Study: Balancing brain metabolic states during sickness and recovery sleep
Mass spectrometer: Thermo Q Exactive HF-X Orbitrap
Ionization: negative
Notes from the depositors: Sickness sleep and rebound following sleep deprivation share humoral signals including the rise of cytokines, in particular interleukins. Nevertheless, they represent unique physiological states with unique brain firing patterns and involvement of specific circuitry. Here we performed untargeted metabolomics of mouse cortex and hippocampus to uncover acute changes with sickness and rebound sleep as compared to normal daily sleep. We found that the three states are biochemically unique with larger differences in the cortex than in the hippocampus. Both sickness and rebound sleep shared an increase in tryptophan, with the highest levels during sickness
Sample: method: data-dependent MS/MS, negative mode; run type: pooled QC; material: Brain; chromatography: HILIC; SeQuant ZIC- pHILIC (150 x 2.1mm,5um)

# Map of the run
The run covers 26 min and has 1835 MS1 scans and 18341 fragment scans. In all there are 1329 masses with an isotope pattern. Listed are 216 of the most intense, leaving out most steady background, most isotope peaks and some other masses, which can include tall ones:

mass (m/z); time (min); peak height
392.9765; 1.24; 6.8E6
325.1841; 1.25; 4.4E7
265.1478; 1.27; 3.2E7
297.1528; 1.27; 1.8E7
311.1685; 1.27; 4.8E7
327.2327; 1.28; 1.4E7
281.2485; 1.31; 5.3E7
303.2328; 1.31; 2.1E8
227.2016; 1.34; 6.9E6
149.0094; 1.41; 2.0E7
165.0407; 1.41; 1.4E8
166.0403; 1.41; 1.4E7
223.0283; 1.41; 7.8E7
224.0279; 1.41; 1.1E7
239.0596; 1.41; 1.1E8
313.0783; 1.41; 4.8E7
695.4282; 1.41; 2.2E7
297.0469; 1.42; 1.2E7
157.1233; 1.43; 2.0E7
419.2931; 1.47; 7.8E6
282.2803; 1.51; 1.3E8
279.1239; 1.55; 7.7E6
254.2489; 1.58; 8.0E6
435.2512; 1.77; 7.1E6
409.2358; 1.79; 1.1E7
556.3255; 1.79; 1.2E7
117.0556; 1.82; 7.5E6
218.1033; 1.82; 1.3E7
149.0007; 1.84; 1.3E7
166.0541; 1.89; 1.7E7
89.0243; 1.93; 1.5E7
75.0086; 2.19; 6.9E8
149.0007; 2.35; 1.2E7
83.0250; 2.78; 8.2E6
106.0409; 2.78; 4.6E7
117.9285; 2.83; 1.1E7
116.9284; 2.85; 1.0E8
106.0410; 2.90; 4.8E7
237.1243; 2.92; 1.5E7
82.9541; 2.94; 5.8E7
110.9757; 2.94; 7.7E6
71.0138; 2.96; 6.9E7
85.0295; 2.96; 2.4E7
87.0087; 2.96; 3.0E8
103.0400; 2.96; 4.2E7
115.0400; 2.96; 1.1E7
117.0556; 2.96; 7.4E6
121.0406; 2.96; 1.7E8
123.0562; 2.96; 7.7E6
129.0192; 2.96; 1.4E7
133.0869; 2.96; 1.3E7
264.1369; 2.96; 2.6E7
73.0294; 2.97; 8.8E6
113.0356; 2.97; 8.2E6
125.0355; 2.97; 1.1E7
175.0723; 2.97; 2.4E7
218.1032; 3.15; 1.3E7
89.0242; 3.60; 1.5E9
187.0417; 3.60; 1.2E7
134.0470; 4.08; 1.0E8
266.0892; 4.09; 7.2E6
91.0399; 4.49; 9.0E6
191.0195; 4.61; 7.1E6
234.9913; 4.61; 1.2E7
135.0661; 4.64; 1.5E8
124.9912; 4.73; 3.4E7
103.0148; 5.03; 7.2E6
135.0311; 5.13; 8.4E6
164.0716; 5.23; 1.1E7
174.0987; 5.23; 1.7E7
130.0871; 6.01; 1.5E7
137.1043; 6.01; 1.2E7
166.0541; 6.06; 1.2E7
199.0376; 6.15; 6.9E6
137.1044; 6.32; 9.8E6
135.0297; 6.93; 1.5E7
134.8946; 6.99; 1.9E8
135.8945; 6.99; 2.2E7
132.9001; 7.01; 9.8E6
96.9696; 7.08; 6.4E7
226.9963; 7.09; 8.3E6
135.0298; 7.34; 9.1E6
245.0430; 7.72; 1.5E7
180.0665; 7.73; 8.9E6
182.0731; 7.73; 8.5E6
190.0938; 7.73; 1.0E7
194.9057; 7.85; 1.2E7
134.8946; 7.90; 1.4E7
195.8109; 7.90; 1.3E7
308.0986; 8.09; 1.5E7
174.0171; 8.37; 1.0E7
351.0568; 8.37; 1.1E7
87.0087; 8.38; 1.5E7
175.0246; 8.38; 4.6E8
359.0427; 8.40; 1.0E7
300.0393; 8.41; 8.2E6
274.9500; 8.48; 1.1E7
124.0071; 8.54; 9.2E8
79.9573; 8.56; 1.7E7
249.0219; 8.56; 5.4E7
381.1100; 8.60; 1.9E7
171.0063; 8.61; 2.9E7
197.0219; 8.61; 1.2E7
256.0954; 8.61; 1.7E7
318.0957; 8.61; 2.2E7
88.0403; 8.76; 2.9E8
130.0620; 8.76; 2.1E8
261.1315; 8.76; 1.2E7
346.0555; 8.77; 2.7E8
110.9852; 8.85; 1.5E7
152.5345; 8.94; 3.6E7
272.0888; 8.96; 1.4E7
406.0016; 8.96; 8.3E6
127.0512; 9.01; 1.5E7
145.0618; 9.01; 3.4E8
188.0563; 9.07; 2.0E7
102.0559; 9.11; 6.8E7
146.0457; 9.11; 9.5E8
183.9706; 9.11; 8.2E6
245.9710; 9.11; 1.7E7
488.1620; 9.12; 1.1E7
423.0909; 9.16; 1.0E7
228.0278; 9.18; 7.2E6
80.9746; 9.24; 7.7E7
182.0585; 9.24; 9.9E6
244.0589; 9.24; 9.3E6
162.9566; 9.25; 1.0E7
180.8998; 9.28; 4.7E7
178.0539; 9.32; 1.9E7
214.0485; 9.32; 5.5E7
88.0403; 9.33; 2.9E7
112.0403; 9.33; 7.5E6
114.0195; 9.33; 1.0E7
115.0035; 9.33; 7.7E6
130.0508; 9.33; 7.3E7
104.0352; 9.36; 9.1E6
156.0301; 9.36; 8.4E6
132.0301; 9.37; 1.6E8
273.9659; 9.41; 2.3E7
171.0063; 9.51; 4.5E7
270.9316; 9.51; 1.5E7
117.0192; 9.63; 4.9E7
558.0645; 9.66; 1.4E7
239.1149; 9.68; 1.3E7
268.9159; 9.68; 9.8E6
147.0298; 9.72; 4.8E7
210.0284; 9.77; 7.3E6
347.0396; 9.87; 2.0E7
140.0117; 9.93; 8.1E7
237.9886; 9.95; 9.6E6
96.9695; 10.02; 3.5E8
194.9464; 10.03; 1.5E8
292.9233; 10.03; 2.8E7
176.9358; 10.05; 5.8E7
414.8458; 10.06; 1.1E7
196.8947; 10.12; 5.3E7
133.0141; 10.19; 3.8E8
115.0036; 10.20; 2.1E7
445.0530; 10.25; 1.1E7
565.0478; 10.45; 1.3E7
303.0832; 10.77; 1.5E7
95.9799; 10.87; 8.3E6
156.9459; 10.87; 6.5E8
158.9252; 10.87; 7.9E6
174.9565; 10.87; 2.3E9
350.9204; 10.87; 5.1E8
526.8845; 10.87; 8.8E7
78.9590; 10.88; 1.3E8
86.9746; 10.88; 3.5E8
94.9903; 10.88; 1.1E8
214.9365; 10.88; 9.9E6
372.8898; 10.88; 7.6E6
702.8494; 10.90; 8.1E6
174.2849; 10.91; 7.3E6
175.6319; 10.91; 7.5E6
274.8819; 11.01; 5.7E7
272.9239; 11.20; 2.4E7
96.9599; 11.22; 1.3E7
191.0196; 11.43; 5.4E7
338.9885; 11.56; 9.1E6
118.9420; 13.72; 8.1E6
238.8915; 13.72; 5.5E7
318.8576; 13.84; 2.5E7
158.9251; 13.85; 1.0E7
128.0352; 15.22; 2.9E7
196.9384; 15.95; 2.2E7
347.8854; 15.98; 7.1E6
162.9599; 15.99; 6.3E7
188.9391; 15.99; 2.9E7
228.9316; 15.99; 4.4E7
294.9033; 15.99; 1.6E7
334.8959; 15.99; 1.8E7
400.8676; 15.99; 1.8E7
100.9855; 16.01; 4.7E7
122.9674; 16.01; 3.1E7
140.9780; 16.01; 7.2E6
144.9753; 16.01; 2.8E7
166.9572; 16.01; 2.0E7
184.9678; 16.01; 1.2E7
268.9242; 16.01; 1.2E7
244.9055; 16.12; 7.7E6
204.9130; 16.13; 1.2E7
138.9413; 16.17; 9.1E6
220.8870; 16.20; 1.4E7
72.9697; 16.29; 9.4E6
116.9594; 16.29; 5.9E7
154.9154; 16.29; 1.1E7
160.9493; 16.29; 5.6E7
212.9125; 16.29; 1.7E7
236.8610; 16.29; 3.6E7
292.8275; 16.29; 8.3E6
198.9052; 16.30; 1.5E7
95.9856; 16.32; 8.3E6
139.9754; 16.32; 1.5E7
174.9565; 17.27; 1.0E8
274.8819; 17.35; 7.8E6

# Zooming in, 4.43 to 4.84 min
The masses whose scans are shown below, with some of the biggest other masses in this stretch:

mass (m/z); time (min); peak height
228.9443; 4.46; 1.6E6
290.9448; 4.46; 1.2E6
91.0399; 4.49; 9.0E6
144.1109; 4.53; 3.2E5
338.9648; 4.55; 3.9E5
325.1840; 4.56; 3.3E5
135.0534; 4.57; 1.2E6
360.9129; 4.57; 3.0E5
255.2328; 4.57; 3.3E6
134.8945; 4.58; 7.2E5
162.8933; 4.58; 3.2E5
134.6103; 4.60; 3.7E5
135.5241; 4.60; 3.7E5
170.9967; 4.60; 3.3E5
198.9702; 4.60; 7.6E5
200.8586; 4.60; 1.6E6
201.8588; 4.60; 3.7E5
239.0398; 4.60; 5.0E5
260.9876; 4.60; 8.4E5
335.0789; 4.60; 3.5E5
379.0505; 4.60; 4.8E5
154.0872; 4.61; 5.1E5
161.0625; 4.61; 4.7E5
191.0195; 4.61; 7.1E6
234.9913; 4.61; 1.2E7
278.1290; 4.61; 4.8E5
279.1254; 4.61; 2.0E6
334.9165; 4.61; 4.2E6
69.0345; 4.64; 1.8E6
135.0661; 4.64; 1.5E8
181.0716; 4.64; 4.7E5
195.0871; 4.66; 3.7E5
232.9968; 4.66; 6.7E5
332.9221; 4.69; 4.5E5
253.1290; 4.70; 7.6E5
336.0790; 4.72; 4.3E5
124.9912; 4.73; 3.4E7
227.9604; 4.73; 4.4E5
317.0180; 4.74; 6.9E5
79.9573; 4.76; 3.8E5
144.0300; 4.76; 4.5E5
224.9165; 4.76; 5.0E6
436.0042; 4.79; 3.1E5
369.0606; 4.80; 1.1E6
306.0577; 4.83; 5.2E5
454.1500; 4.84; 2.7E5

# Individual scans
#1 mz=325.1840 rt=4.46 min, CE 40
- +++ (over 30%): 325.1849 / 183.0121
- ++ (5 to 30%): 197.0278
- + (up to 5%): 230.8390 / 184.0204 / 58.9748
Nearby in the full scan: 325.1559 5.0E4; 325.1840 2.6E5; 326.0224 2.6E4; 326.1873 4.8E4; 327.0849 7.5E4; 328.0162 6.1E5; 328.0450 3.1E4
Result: C18H29O3S-; most likely C18H30O3S as [M-H]-. No structure assigned.
Peaks: 183.0121 C8H7O3S-; 197.0278 C9H9O3S-; 325.1849 C18H29O3S- precursor

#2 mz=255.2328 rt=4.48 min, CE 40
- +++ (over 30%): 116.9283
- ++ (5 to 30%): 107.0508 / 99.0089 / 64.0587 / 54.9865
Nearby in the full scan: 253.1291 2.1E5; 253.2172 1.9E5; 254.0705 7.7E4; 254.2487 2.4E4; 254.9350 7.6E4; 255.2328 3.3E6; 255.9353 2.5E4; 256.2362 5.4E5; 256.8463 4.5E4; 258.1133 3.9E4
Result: Composition C16H31O2-; not identified further. This scan alone may not settle the call. Some main peaks are unassigned, so the spectrum may be mixed.

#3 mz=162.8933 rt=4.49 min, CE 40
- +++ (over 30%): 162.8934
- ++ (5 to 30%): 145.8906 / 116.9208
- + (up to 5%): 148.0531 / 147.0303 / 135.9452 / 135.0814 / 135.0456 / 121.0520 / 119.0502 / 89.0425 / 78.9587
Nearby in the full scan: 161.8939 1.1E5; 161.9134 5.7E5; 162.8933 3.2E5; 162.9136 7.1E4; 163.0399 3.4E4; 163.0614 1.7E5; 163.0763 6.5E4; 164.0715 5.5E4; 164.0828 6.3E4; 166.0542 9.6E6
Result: No annotation. The spectrum may be mixed.

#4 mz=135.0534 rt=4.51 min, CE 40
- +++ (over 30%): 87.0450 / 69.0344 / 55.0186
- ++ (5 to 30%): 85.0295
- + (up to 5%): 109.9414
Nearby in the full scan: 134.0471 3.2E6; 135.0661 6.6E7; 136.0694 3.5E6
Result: Fragments with one fitting formula: 87.0450 C4H7O2-, 69.0344 C4H5O-, 55.0186 C3H3O-. The spectrum may be mixed.

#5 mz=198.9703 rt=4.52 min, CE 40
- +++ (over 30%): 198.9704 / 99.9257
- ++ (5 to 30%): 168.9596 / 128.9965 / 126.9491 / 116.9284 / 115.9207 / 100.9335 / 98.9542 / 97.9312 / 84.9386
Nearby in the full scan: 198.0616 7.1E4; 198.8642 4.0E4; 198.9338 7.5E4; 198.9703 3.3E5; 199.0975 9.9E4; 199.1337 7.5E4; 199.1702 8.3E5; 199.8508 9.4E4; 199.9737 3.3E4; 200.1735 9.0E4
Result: Reads as inorganic or metal-containing ion. The spectrum may be mixed.

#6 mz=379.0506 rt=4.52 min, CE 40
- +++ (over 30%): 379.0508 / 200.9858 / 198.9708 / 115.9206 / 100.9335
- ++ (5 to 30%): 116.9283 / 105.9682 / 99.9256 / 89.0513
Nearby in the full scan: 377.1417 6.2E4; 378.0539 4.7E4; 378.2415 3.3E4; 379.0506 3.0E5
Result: Reads as inorganic or metal-containing ion.

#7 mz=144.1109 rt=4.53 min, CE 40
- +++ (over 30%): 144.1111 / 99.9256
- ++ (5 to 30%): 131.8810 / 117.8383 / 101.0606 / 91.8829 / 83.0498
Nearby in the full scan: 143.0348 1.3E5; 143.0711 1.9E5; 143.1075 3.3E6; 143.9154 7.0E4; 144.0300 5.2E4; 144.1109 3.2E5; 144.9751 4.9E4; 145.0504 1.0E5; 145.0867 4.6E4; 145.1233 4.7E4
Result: Best ion formula, uncertain: C8H15O2-. What was isolated is the M+1 isotope of that ion.

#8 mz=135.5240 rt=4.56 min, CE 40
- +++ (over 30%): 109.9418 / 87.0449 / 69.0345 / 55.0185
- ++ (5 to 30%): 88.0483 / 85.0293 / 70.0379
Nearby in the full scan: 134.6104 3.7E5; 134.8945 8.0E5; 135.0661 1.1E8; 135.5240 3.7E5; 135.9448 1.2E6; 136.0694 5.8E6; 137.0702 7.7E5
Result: Not annotated. The spectrum may be mixed.

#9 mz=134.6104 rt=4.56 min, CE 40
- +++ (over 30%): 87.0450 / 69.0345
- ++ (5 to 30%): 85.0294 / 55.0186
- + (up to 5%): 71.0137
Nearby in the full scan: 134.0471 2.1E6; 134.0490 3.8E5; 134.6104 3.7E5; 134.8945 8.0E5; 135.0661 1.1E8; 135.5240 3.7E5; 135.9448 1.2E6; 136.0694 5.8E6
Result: Unassigned. The spectrum may be mixed.

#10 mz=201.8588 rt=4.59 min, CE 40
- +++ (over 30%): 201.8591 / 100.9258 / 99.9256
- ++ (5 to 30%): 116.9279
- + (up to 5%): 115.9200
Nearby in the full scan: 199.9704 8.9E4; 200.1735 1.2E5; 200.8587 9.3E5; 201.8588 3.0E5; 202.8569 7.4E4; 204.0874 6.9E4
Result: Reads as inorganic or metal-containing ion.

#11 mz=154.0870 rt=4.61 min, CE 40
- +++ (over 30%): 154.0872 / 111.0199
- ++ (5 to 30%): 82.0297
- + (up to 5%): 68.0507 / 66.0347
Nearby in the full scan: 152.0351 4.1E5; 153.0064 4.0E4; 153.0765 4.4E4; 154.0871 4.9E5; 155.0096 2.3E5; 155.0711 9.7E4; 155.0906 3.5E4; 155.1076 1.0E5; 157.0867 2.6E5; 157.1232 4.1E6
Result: Best ion formula, uncertain: C8H12NO2-.

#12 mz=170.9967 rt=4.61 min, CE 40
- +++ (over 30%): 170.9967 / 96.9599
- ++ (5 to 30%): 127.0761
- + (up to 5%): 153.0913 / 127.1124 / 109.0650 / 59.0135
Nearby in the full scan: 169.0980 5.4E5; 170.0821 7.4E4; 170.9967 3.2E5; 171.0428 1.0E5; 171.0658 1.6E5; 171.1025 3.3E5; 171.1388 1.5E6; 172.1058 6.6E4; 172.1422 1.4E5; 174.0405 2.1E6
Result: Composition C3H7O6S-; not identified further. Class: Organic sulfuric acids and derivatives.
Peaks: 59.0135 C2H3O2-; 96.9599 HO4S- (loss of C3H6O2); 170.9967 C3H7O6S- precursor

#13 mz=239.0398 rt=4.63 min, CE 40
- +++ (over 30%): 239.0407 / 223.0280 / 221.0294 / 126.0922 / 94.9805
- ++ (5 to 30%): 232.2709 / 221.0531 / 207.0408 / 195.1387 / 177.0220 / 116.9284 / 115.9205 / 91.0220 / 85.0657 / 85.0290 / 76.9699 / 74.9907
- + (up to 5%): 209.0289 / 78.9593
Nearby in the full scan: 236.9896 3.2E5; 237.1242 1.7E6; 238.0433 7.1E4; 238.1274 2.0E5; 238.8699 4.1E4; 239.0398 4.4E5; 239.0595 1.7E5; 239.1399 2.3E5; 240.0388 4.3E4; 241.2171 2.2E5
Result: Neutral losses: H2O to 221.0294. Fragments with one fitting formula: 85.0657 C5H9O-, 85.0290 C4H5O2-.

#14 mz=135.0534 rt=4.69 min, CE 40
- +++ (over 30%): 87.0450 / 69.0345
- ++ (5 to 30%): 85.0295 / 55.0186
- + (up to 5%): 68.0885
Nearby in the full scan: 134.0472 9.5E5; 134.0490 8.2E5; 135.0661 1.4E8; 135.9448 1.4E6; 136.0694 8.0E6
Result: Fragments with one fitting formula: 87.0450 C4H7O2-, 69.0345 C4H5O-, 55.0186 C3H3O-. The spectrum may be mixed.

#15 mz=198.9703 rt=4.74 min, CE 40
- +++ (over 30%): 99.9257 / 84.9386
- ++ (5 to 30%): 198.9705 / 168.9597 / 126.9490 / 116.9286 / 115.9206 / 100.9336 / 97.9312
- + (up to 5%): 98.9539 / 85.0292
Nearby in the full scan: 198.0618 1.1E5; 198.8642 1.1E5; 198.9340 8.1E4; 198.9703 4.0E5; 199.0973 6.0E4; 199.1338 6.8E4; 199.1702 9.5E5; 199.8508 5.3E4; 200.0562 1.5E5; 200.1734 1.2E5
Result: Reads as inorganic or metal-containing ion. The spectrum may be mixed.

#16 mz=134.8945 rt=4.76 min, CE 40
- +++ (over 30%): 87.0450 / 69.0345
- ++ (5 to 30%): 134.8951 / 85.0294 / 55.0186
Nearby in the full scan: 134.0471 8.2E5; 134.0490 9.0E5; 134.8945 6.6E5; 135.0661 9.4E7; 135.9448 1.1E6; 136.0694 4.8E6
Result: No annotation. The spectrum may be mixed.

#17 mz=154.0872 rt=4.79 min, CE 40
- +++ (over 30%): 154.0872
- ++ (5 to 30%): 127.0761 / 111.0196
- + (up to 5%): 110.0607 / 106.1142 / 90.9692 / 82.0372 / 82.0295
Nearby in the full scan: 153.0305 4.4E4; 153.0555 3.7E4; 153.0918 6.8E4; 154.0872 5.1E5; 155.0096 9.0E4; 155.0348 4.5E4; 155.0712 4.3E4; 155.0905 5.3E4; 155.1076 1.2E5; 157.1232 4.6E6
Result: Best ion formula, uncertain: C8H12NO2-.

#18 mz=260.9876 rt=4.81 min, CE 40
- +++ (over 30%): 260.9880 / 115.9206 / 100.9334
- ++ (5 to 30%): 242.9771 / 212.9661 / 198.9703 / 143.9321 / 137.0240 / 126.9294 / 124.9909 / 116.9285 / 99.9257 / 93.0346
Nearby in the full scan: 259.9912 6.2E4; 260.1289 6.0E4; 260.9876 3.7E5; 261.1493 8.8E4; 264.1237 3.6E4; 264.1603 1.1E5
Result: Reads as inorganic or metal-containing ion.

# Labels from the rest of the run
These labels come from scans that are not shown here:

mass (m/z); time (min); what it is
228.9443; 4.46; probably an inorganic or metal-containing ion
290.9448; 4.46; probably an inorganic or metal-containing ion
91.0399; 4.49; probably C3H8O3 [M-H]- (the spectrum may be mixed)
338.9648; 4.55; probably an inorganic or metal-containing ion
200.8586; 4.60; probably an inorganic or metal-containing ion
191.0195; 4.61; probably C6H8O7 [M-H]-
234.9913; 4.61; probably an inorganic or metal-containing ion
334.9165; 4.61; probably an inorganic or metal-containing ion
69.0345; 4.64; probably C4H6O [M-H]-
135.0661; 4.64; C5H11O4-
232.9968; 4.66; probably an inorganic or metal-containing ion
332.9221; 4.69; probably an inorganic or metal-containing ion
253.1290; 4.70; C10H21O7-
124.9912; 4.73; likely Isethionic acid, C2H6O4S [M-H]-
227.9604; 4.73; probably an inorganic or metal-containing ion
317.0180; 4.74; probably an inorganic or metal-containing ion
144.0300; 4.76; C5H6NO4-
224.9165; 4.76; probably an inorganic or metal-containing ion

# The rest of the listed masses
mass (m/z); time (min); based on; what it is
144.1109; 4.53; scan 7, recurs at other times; perhaps an isotope peak of C8H15O2- (perhaps background, or a peak's tail)
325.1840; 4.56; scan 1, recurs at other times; probably C18H30O3S [M-H]- (perhaps background, or a peak's tail)
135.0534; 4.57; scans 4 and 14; not assigned
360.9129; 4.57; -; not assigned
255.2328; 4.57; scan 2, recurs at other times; probably C16H31O2- (the spectrum may be mixed) (perhaps background, or a peak's tail)
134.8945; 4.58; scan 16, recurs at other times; not assigned (perhaps background, or a peak's tail)
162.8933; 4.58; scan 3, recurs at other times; not assigned (perhaps background, or a peak's tail)
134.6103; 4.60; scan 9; not assigned
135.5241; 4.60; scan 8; not assigned
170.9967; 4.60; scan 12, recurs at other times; C3H7O6S- (perhaps background, or a peak's tail)
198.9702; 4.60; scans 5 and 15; probably an inorganic or metal-containing ion
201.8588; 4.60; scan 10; probably an inorganic or metal-containing ion
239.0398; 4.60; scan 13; not assigned
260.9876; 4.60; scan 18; probably an inorganic or metal-containing ion
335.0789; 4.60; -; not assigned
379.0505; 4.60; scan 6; probably an inorganic or metal-containing ion
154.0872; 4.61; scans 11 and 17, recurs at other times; tentatively C8H12NO2- (perhaps background, or a peak's tail)
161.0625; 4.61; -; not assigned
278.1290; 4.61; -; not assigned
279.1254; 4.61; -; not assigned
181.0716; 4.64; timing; probably [M+HCOO]- of the molecule that gives 135.0661 (C5H12O4)
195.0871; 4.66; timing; probably [M+CH3COO]- of the molecule that gives 135.0661 (C5H12O4)
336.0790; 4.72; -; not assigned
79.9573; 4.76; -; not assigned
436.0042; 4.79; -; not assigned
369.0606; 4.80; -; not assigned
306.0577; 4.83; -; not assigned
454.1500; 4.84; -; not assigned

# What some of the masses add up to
- At 4.64 min, 3 masses probably come from one molecule, C5H12O4: 135.0661 [M-H]-, 181.0716 [M+HCOO]- and 195.0871 [M+CH3COO]-.